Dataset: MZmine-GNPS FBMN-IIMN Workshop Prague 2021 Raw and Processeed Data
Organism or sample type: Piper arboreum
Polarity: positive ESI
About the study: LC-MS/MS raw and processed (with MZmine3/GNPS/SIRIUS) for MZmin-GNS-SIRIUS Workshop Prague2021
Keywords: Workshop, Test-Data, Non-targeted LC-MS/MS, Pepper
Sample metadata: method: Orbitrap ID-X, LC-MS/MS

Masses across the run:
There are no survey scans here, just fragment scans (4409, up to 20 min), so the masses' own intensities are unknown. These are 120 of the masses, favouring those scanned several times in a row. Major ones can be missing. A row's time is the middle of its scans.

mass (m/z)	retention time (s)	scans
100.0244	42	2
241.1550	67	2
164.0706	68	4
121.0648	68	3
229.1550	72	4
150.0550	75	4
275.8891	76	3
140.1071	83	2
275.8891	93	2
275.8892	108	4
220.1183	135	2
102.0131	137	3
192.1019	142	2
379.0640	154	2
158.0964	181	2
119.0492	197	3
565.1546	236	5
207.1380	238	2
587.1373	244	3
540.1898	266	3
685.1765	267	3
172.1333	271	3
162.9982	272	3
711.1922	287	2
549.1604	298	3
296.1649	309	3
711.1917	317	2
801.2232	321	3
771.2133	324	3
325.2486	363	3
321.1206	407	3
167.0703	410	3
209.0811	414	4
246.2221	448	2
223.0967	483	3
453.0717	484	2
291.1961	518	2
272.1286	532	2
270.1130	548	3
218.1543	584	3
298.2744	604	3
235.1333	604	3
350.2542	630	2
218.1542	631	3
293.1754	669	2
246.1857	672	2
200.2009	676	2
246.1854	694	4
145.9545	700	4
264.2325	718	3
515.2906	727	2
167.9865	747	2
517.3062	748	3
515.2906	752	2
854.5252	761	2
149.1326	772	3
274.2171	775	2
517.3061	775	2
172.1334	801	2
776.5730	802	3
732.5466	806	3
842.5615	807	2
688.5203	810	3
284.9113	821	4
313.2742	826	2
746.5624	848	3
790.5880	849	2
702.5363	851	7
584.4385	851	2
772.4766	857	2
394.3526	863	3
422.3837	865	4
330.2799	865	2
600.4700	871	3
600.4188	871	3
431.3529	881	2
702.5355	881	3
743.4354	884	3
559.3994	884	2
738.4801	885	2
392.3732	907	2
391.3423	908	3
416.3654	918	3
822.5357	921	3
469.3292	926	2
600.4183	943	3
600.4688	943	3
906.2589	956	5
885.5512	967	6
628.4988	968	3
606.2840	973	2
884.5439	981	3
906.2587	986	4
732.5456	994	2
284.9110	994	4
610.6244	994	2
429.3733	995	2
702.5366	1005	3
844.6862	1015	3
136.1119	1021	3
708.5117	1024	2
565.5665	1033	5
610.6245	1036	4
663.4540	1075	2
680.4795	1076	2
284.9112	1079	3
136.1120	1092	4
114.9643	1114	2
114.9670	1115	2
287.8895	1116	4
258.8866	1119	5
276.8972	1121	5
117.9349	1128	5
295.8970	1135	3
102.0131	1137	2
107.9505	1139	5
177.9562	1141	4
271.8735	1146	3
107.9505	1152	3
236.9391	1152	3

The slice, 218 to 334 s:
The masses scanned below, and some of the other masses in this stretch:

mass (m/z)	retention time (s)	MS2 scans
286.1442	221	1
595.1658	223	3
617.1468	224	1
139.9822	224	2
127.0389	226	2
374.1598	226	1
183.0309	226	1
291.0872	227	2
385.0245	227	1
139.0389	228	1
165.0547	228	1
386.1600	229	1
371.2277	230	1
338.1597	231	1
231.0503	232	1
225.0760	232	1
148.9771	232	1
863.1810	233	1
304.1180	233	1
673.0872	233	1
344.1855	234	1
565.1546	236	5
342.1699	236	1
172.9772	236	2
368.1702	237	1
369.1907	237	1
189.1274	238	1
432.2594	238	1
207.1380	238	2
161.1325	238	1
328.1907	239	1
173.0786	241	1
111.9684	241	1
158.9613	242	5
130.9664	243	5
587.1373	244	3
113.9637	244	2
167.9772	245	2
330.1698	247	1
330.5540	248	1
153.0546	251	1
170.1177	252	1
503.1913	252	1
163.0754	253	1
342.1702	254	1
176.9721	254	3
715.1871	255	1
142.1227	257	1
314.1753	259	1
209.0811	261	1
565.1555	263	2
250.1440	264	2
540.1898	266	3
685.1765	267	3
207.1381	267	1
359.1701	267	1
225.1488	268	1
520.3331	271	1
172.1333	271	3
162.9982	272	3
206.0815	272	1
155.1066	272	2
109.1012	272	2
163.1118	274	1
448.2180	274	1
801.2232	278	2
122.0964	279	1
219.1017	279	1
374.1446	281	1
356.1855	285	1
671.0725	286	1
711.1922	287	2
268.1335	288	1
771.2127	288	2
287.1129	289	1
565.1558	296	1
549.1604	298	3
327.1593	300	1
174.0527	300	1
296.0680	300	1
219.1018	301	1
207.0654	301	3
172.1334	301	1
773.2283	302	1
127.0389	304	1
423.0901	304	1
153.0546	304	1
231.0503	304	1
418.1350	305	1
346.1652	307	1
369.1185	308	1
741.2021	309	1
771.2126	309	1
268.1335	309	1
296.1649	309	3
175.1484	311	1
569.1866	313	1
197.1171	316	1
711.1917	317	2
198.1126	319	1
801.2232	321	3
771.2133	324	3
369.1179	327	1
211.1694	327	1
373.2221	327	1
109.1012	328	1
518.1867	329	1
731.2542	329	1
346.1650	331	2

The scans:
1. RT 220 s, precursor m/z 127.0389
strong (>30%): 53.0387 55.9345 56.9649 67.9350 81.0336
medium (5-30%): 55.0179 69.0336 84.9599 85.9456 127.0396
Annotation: Ion formula C6H7O3+; adduct and structure open. Possibly formed in the source. Much of the strong signal is not assigned to this ion.

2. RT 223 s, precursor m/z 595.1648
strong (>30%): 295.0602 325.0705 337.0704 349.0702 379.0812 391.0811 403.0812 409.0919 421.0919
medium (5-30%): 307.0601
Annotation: Putatively Vicenin 2 (C27H30O15, [M+H]+): O=c1cc(-c2ccc(O)cc2)oc2c(C3OC(CO)C(O)C(O)C3O)c(O)c(C3OC(CO)C(O)C(O)C3O)c(O)c12 A positional isomer or stereoisomer could give the same spectrum. (Flavonoids).
Annotated peaks:
  337.0704 = C19H13O6+
  325.0705 = C18H13O6+
  307.0601 = C18H11O5+
  295.0602 = C17H11O5+

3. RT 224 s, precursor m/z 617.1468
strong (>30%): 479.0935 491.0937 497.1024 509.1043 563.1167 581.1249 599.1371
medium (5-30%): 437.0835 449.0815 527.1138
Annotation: Appears at about the same time as scan 2, and together they fit one molecule, C27H30O15, as [M+H]+ there and [M+Na]+ here. [M+Na]+ of C27H30O15, probably Vicenin 2, O=c1cc(-c2ccc(O)cc2)oc2c(C3OC(CO)C(O)C(O)C3O)c(O)c(C3OC(CO)C(O)C(O)C3O)c(O)c12. Likely class: Flavonoids.
Annotated peaks:
  599.1371 = C27H28NaO14+
  527.1138 = C24H24NaO12+
  497.1024 = C23H22NaO11+
  449.0815 = C22H18NaO9+
  437.0835 = C21H18NaO9+
Possible structures for C27H30O15 [M+Na]+ (probability):
  Vicenin 2, O=c1cc(-c2ccc(O)cc2)oc2c(C3OC(CO)C(O)C(O)C3O)c(O)c(C3OC(CO)C(O)C(O)C3O)c(O)c12, p=80%
  O=c1c(-c2ccc(O)cc2)coc2c(C3OC(CO)C(O)C(O)C3O)c(O)c(C3OC(CO)C(O)C(O)C3O)c(O)c12, p=4%
  none of these, p=16%

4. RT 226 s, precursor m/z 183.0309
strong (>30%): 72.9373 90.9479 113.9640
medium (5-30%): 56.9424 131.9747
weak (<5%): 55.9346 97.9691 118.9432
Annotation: Reads as inorganic or metal-containing ion.

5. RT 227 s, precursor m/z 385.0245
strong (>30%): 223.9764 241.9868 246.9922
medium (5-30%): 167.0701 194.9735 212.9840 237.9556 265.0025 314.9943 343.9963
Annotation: Likely iron adduct ion: FeC17H15NO6+.

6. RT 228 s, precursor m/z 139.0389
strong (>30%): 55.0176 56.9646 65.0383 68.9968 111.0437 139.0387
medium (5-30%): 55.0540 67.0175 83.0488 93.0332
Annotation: C7H7O3+; most likely C7H6O3 as [M+H]+. No structure assigned.
Annotated peaks:
  139.0387 = C7H7O3+ (precursor)
  111.0437 = C6H7O2+
  93.0332 = C6H5O+
  83.0488 = C5H7O+
  68.9968 = C3HO2+
  67.0175 = C4H3O+
  65.0383 = C5H5+
  55.0540 = C4H7+
  55.0176 = C3H3O+
Possible structures for C7H6O3 [M+H]+ (probability):
  O=c1ccc(O)ccc1O (in silico), p=8%
  O=c1ccc(O)cc(O)c1 (in silico), p=7%
  none of these, p=85%

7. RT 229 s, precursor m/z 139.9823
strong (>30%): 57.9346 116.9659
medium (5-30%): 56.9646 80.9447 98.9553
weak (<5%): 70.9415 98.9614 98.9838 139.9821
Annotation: Reads as inorganic or metal-containing ion.

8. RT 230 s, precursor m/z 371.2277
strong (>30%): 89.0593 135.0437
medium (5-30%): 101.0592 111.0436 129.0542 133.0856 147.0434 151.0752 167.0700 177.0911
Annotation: [M+H]+ of C16H34O9, probably Octaethylene glycol, OCCOCCOCCOCCOCCOCCOCCOCCO.
Annotated peaks:
  177.0911 = C11H13O2+
  167.0700 = C9H11O3+
  151.0752 = C9H11O2+
  147.0434 = C9H7O2+
  135.0437 = C8H7O2+
  133.0856 = C6H13O3+
  129.0542 = C6H9O3+
  111.0436 = C6H7O2+
  101.0592 = C5H9O2+
  89.0593 = C4H9O2+
Possible structures for C16H34O9 [M+H]+ (probability):
  Octaethylene glycol, OCCOCCOCCOCCOCCOCCOCCOCCO, p=72%
  none of these, p=28%

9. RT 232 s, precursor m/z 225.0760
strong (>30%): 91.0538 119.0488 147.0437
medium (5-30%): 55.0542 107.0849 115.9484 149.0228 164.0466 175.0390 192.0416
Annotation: [M+H]+ of C11H12O5, probably Sinapic acid, COc1cc(C=CC(=O)O)cc(OC)c1O. Likely class: Cinnamic acids and derivatives.
Annotated peaks:
  192.0416 = C10H8O4+•
  175.0390 = C10H7O3+
  149.0228 = C8H5O3+
  147.0437 = C9H7O2+ coumaroyl acylium
  119.0488 = C8H7O+
  107.0849 = C8H11+
  91.0538 = C7H7+ benzyl/tropylium
  55.0542 = C4H7+
Possible structures for C11H12O5 [M+H]+ (probability):
  Sinapic acid, COc1cc(C=CC(=O)O)cc(OC)c1O, p=77%
  3-(3,4-dihydroxy-5-methoxyphenyl)-2-methylprop-2-enoic acid, COc1cc(C=C(C)C(=O)O)cc(O)c1O, p=5%
  3-(4-hydroxy-2,5-dimethoxyphenyl)prop-2-enoic acid, COc1cc(C=CC(=O)O)c(OC)cc1O, p=4%
  none of these, p=14%

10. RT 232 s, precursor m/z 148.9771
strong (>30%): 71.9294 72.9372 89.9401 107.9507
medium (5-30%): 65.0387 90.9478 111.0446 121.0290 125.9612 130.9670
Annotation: Reads as inorganic or metal-containing ion.

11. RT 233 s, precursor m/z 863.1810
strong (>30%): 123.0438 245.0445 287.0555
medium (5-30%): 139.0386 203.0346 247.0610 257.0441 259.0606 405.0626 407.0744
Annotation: Low-mass fragments fit 139.0386 C7H7O3+, 123.0438 C7H7O2+.

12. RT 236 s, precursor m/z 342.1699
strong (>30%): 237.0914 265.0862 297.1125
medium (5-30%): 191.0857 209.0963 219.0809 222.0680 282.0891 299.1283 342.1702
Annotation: Ion formula C20H24NO4+; adduct and structure open. Likely class: Aporphines.
Annotated peaks:
  342.1702 = C20H24NO4+ (precursor)
  297.1125 = C18H17O4+
  265.0862 = C17H13O3+
  209.0963 = C15H13O+
  191.0857 = C15H11+

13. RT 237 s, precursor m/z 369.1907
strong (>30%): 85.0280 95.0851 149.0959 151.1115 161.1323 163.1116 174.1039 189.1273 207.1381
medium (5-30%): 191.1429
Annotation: C19H29O7+; most likely C19H28O7 as [M+H]+. No structure assigned.
Annotated peaks:
  207.1381 = C13H19O2+
  191.1429 = C13H19O+
  189.1273 = C13H17O+
  174.1039 = C12H14O+•
  163.1116 = C11H15O+
  161.1323 = C12H17+
  151.1115 = C10H15O+
  149.0959 = C10H13O+
  95.0851 = C7H11+
  85.0280 = C4H5O2+

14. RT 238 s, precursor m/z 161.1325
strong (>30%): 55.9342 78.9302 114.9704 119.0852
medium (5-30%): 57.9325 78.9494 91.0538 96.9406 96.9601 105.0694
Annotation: Ion formula C12H17+; adduct and structure open. Much of the strong signal is not assigned to this ion.

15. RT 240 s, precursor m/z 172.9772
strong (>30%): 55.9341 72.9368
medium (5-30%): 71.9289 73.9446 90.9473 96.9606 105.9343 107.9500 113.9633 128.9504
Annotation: Reads as inorganic or metal-containing ion.

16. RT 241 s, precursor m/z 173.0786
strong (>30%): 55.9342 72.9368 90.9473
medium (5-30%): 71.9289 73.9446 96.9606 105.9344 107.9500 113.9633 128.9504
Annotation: Reads as inorganic or metal-containing ion.

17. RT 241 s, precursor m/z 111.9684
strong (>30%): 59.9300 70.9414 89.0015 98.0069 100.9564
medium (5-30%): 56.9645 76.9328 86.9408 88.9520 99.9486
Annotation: Reads as inorganic or metal-containing ion.

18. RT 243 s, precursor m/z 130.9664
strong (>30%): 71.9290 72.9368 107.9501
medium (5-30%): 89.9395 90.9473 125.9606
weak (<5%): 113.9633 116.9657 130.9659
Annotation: Reads as inorganic or metal-containing ion.

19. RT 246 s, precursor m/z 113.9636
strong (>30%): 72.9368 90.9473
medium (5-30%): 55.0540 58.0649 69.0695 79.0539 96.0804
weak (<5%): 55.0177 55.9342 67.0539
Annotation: Likely iron adduct ion: FeC2H4NO+.

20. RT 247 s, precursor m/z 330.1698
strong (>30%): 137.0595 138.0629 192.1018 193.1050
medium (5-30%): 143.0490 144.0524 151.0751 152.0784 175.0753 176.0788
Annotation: Tentatively Reticuline, COc1ccc(CC2c3cc(O)c(OC)cc3CCN2C)cc1O (C19H23NO4, [M+H]+). Much of the strong signal is not assigned to this ion.

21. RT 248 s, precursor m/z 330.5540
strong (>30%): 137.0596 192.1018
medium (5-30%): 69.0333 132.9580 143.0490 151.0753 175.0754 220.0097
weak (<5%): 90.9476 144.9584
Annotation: Low-mass fragments fit 69.0333 C4H5O+.

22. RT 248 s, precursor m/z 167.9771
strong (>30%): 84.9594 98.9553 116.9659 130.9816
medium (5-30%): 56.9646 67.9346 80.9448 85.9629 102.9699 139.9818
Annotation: Reads as inorganic or metal-containing ion.

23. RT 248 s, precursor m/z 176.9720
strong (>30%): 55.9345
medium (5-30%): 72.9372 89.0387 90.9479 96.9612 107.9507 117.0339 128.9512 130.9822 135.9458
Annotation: Reads as inorganic or metal-containing ion.

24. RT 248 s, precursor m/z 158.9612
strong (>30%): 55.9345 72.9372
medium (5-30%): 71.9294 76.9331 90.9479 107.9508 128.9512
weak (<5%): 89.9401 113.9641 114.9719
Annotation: Reads as inorganic or metal-containing ion.

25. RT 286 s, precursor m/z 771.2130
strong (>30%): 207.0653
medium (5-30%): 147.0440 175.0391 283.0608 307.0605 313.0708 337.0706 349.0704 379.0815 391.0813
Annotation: Ion formula C37H39O18+; adduct and structure open. Likely class: Flavonoids.
Annotated peaks:
  391.0813 = C22H15O7+
  379.0815 = C21H15O7+
  349.0704 = C20H13O6+
  337.0706 = C19H13O6+
  313.0708 = C17H13O6+
  207.0653 = C11H11O4+
  175.0391 = C10H7O3+
  147.0440 = C9H7O2+

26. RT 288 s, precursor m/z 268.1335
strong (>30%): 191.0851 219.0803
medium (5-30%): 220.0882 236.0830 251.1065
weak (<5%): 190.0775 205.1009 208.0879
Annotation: Ion formula C17H18NO2+; adduct and structure open. Likely class: Aporphines.
Annotated peaks:
  251.1065 = C17H15O2+
  219.0803 = C16H11O+
  191.0851 = C15H11+

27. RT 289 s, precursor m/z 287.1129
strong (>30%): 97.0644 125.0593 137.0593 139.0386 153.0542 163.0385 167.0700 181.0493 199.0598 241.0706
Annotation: C13H19O7+; most likely C13H18O7 as [M+H]+. No structure assigned.
Annotated peaks:
  241.0706 = C11H13O6+
  199.0598 = C9H11O5+
  181.0493 = C9H9O4+
  167.0700 = C9H11O3+
  153.0542 = C8H9O3+
  139.0386 = C7H7O3+
  137.0593 = C8H9O2+
  125.0593 = C7H9O2+
  97.0644 = C6H9O+

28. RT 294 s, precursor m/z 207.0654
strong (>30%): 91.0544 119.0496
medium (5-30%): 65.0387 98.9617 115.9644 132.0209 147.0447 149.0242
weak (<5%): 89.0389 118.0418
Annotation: Sinapic acid, COc1cc(C=CC(=O)O)cc(OC)c1O or a close isomer (C11H12O5, [M+H-H2O]+). Likely class: Cinnamic acids and derivatives.
Annotated peaks:
  119.0496 = C8H7O+
  91.0544 = C7H7+
  65.0387 = C5H5+
Possible structures for C11H12O5 [M+H-H2O]+ (probability):
  Sinapic acid, COc1cc(C=CC(=O)O)cc(OC)c1O, p=46%
  none of these, p=54%

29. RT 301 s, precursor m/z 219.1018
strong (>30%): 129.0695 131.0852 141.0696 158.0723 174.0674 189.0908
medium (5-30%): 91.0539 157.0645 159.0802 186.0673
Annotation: Ion formula C13H15O3+; adduct and structure open.
Annotated peaks:
  189.0908 = C12H13O2+
  186.0673 = C12H10O2+•
  174.0674 = C11H10O2+•
  159.0802 = C11H11O+
  158.0723 = C11H10O+•
  157.0645 = C11H9O+
  141.0696 = C11H9+
  131.0852 = C10H11+
  129.0695 = C10H9+
  91.0539 = C7H7+

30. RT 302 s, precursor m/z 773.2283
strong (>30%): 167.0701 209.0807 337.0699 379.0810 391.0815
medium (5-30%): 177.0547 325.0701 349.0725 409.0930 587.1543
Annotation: C37H41O18+; most likely C37H40O18 as [M+H]+. No structure assigned. Likely class: Flavonoids.
Annotated peaks:
  391.0815 = C22H15O7+
  379.0810 = C21H15O7+
  337.0699 = C19H13O6+
  325.0701 = C18H13O6+
  209.0807 = C11H13O4+
  177.0547 = C10H9O3+
  167.0701 = C9H11O3+
Possible structures for C37H40O18 [M+H]+ (probability):
  COc1cc(CCC(=O)OC2C(c3c(O)c(C4OC(CO)C(O)C(O)C4O)c(O)c4c(=O)cc(-c5ccc(O)cc5)oc34)OCC(O)C2O)cc(OC)c1O (in silico), p=10%
  COc1cc(CCC(=O)OC2C(c3c(O)c(C4OC(CO)C(O)C(O)C4O)c4oc(-c5ccc(O)cc5)cc(=O)c4c3O)OCC(O)C2O)cc(OC)c1O (in silico), p=3%
  none of these, p=87%

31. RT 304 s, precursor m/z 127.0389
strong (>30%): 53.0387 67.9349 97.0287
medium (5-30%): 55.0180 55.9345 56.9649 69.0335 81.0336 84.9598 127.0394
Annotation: Ion formula C6H7O3+; adduct and structure open.
Annotated peaks:
  127.0394 = C6H7O3+ (precursor)
  97.0287 = C5H5O2+
  81.0336 = C5H5O+
  69.0335 = C4H5O+
  55.0180 = C3H3O+
  53.0387 = C4H5+

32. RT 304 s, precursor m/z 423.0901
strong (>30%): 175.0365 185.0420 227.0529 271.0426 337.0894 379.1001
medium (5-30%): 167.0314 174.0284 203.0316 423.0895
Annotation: C17H20NaO11+; most likely C17H20O11 as [M+Na]+. No structure assigned. Likely class: Organooxygen compounds.
Annotated peaks:
  423.0895 = C17H20NaO11+ (precursor)
  379.1001 = C16H20NaO9+
  337.0894 = C14H18NaO8+
  271.0426 = C9H12NaO8+
  203.0316 = C9H8NaO4+
  185.0420 = C6H10NaO5+
  175.0365 = C8H8NaO3+
  174.0284 = C8H7NaO3+•
  167.0314 = C6H8NaO4+
Possible structures for C17H20O11 [M+Na]+ (probability):
  COC(=O)c1ccccc1OC1OC(COC(=O)CC(=O)O)C(O)C(O)C1O (in silico), p=21%
  none of these, p=79%

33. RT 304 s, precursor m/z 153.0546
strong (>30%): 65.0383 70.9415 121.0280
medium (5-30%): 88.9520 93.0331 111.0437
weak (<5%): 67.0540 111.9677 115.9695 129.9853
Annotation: C8H9O3+; most likely C8H8O3 as [M+H]+. No structure assigned.
Annotated peaks:
  121.0280 = C7H5O2+
  111.0437 = C6H7O2+
  93.0331 = C6H5O+
  65.0383 = C5H5+
Possible structures for C8H8O3 [M+H]+ (probability):
  Methyl salicylate, COC(=O)c1ccccc1O, p=41%
  none of these, p=59%

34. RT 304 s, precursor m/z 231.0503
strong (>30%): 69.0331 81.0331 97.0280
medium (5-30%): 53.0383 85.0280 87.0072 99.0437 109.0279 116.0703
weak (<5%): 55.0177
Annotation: Ion formula C9H11O7+; adduct and structure open.
Annotated peaks:
  109.0279 = C6H5O2+
  99.0437 = C5H7O2+
  97.0280 = C5H5O2+
  87.0072 = C3H3O3+
  85.0280 = C4H5O2+
  81.0331 = C5H5O+
  69.0331 = C4H5O+
  55.0177 = C3H3O+
  53.0383 = C4H5+

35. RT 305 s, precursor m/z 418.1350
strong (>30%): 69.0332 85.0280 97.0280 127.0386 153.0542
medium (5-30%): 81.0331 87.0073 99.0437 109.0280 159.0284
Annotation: Comes out with scan 32, and together they fit one molecule, C17H20O11, as [M+Na]+ there and [M+NH4]+ here. So this ion is probably C17H24NO11+.
Annotated peaks:
  159.0284 = C6H7O5+
  153.0542 = C8H9O3+
  127.0386 = C6H7O3+
  109.0280 = C6H5O2+
  99.0437 = C5H7O2+
  97.0280 = C5H5O2+
  87.0073 = C3H3O3+
  85.0280 = C4H5O2+
  81.0331 = C5H5O+
  69.0332 = C4H5O+

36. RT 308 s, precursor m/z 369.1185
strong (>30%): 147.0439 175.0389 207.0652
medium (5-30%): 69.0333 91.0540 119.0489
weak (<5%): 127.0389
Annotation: Ion formula C17H21O9+; adduct and structure open.
Annotated peaks:
  207.0652 = C11H11O4+
  175.0389 = C10H7O3+
  147.0439 = C9H7O2+
  119.0489 = C8H7O+
  91.0540 = C7H7+
  69.0333 = C4H5O+
Possible structures for C17H22O10 [M+H-H2O]+ (probability):
  COc1cc(C=CC(=O)OC2C(O)C(O)OC(CO)C2O)cc(OC)c1O, p=6%
  Sinapoylhexoside, COc1cc(C=CC(=O)OC2OC(CO)C(O)C(O)C2O)cc(OC)c1O, p=5%
  COc1cc(C=CC(=O)OCC2OC(O)C(O)C(O)C2O)cc(OC)c1O, p=4%
  none of these, p=85%

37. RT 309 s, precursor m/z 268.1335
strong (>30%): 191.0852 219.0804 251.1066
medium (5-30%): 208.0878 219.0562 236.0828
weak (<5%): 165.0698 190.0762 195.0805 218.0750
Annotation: Level 3: C17H17NO2 | [M+H]+ | 1-methoxy-5,6,6a,7-tetrahydro-4H-dibenzo[de,g]quinolin-2-ol or isomer | C1Cc2cc(O)c(OC)c3c2C(Cc2ccccc2-3)N1. (Alkaloids and derivatives > Aporphines).
Annotated peaks:
  251.1066 = C17H15O2+
  236.0828 = C16H12O2+•
  219.0804 = C16H11O+
  191.0852 = C15H11+

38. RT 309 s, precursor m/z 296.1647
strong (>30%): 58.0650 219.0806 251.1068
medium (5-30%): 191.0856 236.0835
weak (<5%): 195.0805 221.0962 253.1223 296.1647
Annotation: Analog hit: Magnoflorine | COc1ccc2c(c1O)-c1c(O)c(OC)cc3c1C(C2)[N+](C)(C)CC3 | [M]+ | delta -46.0055 | -CH2O2. (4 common, 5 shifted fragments) Ion formula C19H22NO2+. The formula is firmer than the structure.
Annotated peaks:
  296.1647 = C19H22NO2+ (precursor)
  253.1223 = C17H17O2+
  251.1068 = C17H15O2+
  219.0806 = C16H11O+
  195.0805 = C14H11O+
  191.0856 = C15H11+
  58.0650 = C3H8N+

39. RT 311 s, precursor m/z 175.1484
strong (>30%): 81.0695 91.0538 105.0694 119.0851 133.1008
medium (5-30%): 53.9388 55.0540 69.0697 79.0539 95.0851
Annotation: Ion formula C13H19+; adduct and structure open.
Annotated peaks:
  133.1008 = C10H13+
  119.0851 = C9H11+
  105.0694 = C8H9+
  95.0851 = C7H11+
  91.0538 = C7H7+
  81.0695 = C6H9+
  79.0539 = C6H7+
  69.0697 = C5H9+
  55.0540 = C4H7+

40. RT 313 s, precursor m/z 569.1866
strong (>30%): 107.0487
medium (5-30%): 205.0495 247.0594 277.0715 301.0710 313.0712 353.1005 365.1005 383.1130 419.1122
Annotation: C26H33O14+; most likely C26H32O14 as [M+H]+. No structure assigned.
Annotated peaks:
  419.1122 = C24H19O7+
  301.0710 = C16H13O6+
  247.0594 = C13H11O5+
  205.0495 = C11H9O4+
  107.0487 = C7H7O+

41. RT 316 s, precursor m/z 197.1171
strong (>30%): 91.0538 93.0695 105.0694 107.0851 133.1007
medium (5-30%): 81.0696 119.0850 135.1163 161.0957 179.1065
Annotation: C11H17O3+; most likely C11H16O3 as [M+H]+. No structure assigned.
Annotated peaks:
  179.1065 = C11H15O2+
  161.0957 = C11H13O+
  135.1163 = C10H15+
  133.1007 = C10H13+
  119.0850 = C9H11+
  107.0851 = C8H11+
  105.0694 = C8H9+
  93.0695 = C7H9+
  91.0538 = C7H7+
  81.0696 = C6H9+
Possible structures for C11H16O3 [M+H]+ (probability):
  Loliolide, CC1(C)CC(O)CC2(C)OC(=O)C=C12, p=28%
  9-ethyl-8-hydroxy-4-oxatricyclo[5.2.1.02,6]decan-3-one, CCC1C(O)C2CC1C1C(=O)OCC21, p=9%
  8-hydroxy-5,5-dimethyl-4-oxatricyclo[5.2.1.02,6]decan-3-one, CC1(C)OC(=O)C2C3CC(O)C(C3)C21, p=7%
  8-ethyl-9-hydroxy-4-oxatricyclo[5.2.1.02,6]decan-3-one, CCC1C(O)C2CC1C1COC(=O)C21, p=6%
  none of these, p=50%

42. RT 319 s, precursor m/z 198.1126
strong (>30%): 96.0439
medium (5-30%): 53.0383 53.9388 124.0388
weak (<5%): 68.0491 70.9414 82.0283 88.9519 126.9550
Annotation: Ion formula C10H16NO3+; adduct and structure open.
Annotated peaks:
  124.0388 = C6H6NO2+
  96.0439 = C5H6NO+
  53.0383 = C4H5+

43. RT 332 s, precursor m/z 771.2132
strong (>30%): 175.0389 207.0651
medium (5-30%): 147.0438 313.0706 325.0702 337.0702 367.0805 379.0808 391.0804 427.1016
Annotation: Ion formula C37H39O18+; adduct and structure open.
Annotated peaks:
  427.1016 = C22H19O9+
  391.0804 = C22H15O7+
  379.0808 = C21H15O7+
  367.0805 = C20H15O7+
  337.0702 = C19H13O6+
  325.0702 = C18H13O6+
  313.0706 = C17H13O6+
  207.0651 = C11H11O4+
  175.0389 = C10H7O3+
  147.0438 = C9H7O2+

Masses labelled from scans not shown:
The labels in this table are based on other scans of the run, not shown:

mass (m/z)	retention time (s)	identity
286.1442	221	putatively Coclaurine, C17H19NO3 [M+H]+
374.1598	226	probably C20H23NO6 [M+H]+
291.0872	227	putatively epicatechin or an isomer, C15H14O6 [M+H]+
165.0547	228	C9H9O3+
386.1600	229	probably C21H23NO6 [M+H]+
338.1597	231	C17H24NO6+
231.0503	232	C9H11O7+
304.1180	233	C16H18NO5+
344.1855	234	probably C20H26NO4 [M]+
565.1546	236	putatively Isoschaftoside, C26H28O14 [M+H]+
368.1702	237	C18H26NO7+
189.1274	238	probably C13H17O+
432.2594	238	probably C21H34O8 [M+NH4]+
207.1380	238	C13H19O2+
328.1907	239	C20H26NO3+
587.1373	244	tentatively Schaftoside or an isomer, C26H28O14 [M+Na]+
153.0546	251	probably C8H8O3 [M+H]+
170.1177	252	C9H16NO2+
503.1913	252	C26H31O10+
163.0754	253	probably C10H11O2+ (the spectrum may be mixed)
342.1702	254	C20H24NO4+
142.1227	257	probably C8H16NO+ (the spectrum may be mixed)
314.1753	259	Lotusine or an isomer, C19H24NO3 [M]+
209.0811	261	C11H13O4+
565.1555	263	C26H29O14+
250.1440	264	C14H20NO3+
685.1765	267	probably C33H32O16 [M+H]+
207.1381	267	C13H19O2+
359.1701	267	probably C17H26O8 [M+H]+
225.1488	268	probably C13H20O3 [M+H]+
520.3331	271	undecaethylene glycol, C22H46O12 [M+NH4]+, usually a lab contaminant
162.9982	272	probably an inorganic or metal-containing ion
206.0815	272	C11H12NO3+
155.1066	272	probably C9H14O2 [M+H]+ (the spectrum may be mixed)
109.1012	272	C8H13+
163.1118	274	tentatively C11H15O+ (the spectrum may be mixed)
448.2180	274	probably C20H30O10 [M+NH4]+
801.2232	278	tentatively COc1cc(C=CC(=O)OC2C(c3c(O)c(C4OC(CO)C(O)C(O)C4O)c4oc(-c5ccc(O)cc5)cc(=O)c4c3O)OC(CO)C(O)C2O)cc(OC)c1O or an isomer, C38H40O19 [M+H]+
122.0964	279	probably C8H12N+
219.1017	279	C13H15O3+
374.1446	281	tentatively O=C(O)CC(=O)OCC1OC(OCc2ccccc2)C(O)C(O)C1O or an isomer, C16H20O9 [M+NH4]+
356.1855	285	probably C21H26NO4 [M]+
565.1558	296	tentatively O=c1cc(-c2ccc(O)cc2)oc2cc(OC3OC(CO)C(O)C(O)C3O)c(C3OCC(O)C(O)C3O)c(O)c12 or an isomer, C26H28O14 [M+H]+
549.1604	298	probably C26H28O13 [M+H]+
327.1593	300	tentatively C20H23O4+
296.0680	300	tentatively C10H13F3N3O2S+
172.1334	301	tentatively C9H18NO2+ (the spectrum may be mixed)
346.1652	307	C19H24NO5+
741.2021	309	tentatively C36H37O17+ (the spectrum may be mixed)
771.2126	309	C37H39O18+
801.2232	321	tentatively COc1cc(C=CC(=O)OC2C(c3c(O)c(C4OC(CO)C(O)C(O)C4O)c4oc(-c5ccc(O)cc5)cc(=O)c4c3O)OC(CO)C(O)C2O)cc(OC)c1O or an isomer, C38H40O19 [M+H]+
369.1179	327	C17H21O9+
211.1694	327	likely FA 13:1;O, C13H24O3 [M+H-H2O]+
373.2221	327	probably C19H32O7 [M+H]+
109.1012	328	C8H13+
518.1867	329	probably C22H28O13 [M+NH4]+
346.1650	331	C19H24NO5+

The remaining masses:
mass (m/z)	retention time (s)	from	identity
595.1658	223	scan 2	putatively Vicenin 2, C27H30O15 [M+H]+
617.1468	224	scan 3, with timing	probably [M+Na]+ of the molecule that gives 595.1658 (putatively Vicenin 2)
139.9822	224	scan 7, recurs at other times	probably an inorganic or metal-containing ion (perhaps background, or a peak's tail)
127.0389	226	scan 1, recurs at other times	probably C6H7O3+ (the spectrum may be mixed) (perhaps background, or a peak's tail)
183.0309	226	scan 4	probably an inorganic or metal-containing ion
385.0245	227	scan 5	probably an iron adduct ion
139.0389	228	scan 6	probably C7H6O3 [M+H]+
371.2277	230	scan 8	likely Octaethylene glycol, C16H34O9 [M+H]+, usually a lab contaminant
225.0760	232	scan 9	likely Sinapic acid, C11H12O5 [M+H]+
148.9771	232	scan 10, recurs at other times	probably an inorganic or metal-containing ion (perhaps background, or a peak's tail)
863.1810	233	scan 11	unknown
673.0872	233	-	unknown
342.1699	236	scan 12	C20H24NO4+
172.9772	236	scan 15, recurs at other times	probably an inorganic or metal-containing ion (perhaps background, or a peak's tail)
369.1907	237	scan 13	probably C19H28O7 [M+H]+
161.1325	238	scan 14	probably C12H17+ (the spectrum may be mixed)
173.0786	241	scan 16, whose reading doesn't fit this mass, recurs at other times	unknown (perhaps background, or a peak's tail)
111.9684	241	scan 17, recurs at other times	probably an inorganic or metal-containing ion (perhaps background, or a peak's tail)
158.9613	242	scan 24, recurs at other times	probably an inorganic or metal-containing ion (perhaps background, or a peak's tail)
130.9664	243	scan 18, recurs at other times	probably an inorganic or metal-containing ion (perhaps background, or a peak's tail)
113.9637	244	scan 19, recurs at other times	probably an iron adduct ion (perhaps background, or a peak's tail)
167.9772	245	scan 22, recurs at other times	probably an inorganic or metal-containing ion (perhaps background, or a peak's tail)
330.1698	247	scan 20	tentatively Reticuline, C19H23NO4 [M+H]+ (the spectrum may be mixed)
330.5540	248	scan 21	unknown
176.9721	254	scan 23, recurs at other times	probably an inorganic or metal-containing ion (perhaps background, or a peak's tail)
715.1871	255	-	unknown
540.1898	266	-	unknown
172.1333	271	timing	probably [M+NH4]+ of the molecule that gives 155.1066 (C9H14O2)
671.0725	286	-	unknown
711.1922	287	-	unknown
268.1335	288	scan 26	C17H18NO2+
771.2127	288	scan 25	C37H39O18+
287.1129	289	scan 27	probably C13H18O7 [M+H]+
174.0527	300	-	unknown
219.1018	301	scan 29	C13H15O3+
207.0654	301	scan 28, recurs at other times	Sinapic acid or an isomer, C11H12O5 [M+H-H2O]+ (perhaps background, or a peak's tail)
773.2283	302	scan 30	probably C37H40O18 [M+H]+
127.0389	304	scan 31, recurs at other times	C6H7O3+ (perhaps background, or a peak's tail)
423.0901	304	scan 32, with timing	probably [M+Na]+ of the molecule that gives 418.1350 (C17H20O11)
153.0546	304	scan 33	probably C8H8O3 [M+H]+
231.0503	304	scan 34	C9H11O7+
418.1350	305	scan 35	probably C17H20O11 [M+NH4]+
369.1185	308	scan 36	C17H21O9+
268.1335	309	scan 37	tentatively 1-methoxy-5,6,6a,7-tetrahydro-4H-dibenzo[de,g]quinolin-2-ol or an isomer, C17H17NO2 [M+H]+
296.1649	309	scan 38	C19H22NO2+
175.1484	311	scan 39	C13H19+
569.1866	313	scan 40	probably C26H32O14 [M+H]+
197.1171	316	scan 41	probably C11H16O3 [M+H]+
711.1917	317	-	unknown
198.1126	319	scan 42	C10H16NO3+
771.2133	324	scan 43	C37H39O18+
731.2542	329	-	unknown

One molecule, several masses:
- At 223 s, 2 masses probably come from one molecule, putatively Vicenin 2 (C27H30O15): 595.1658 [M+H]+ and 617.1468 [M+Na]+.
- At 272 s, 2 masses probably come from one molecule, C9H14O2: 155.1066 [M+H]+ and 172.1333 [M+NH4]+.
- At 305 s, 2 masses probably come from one molecule, C17H20O11: 418.1350 [M+NH4]+ and 423.0901 [M+Na]+.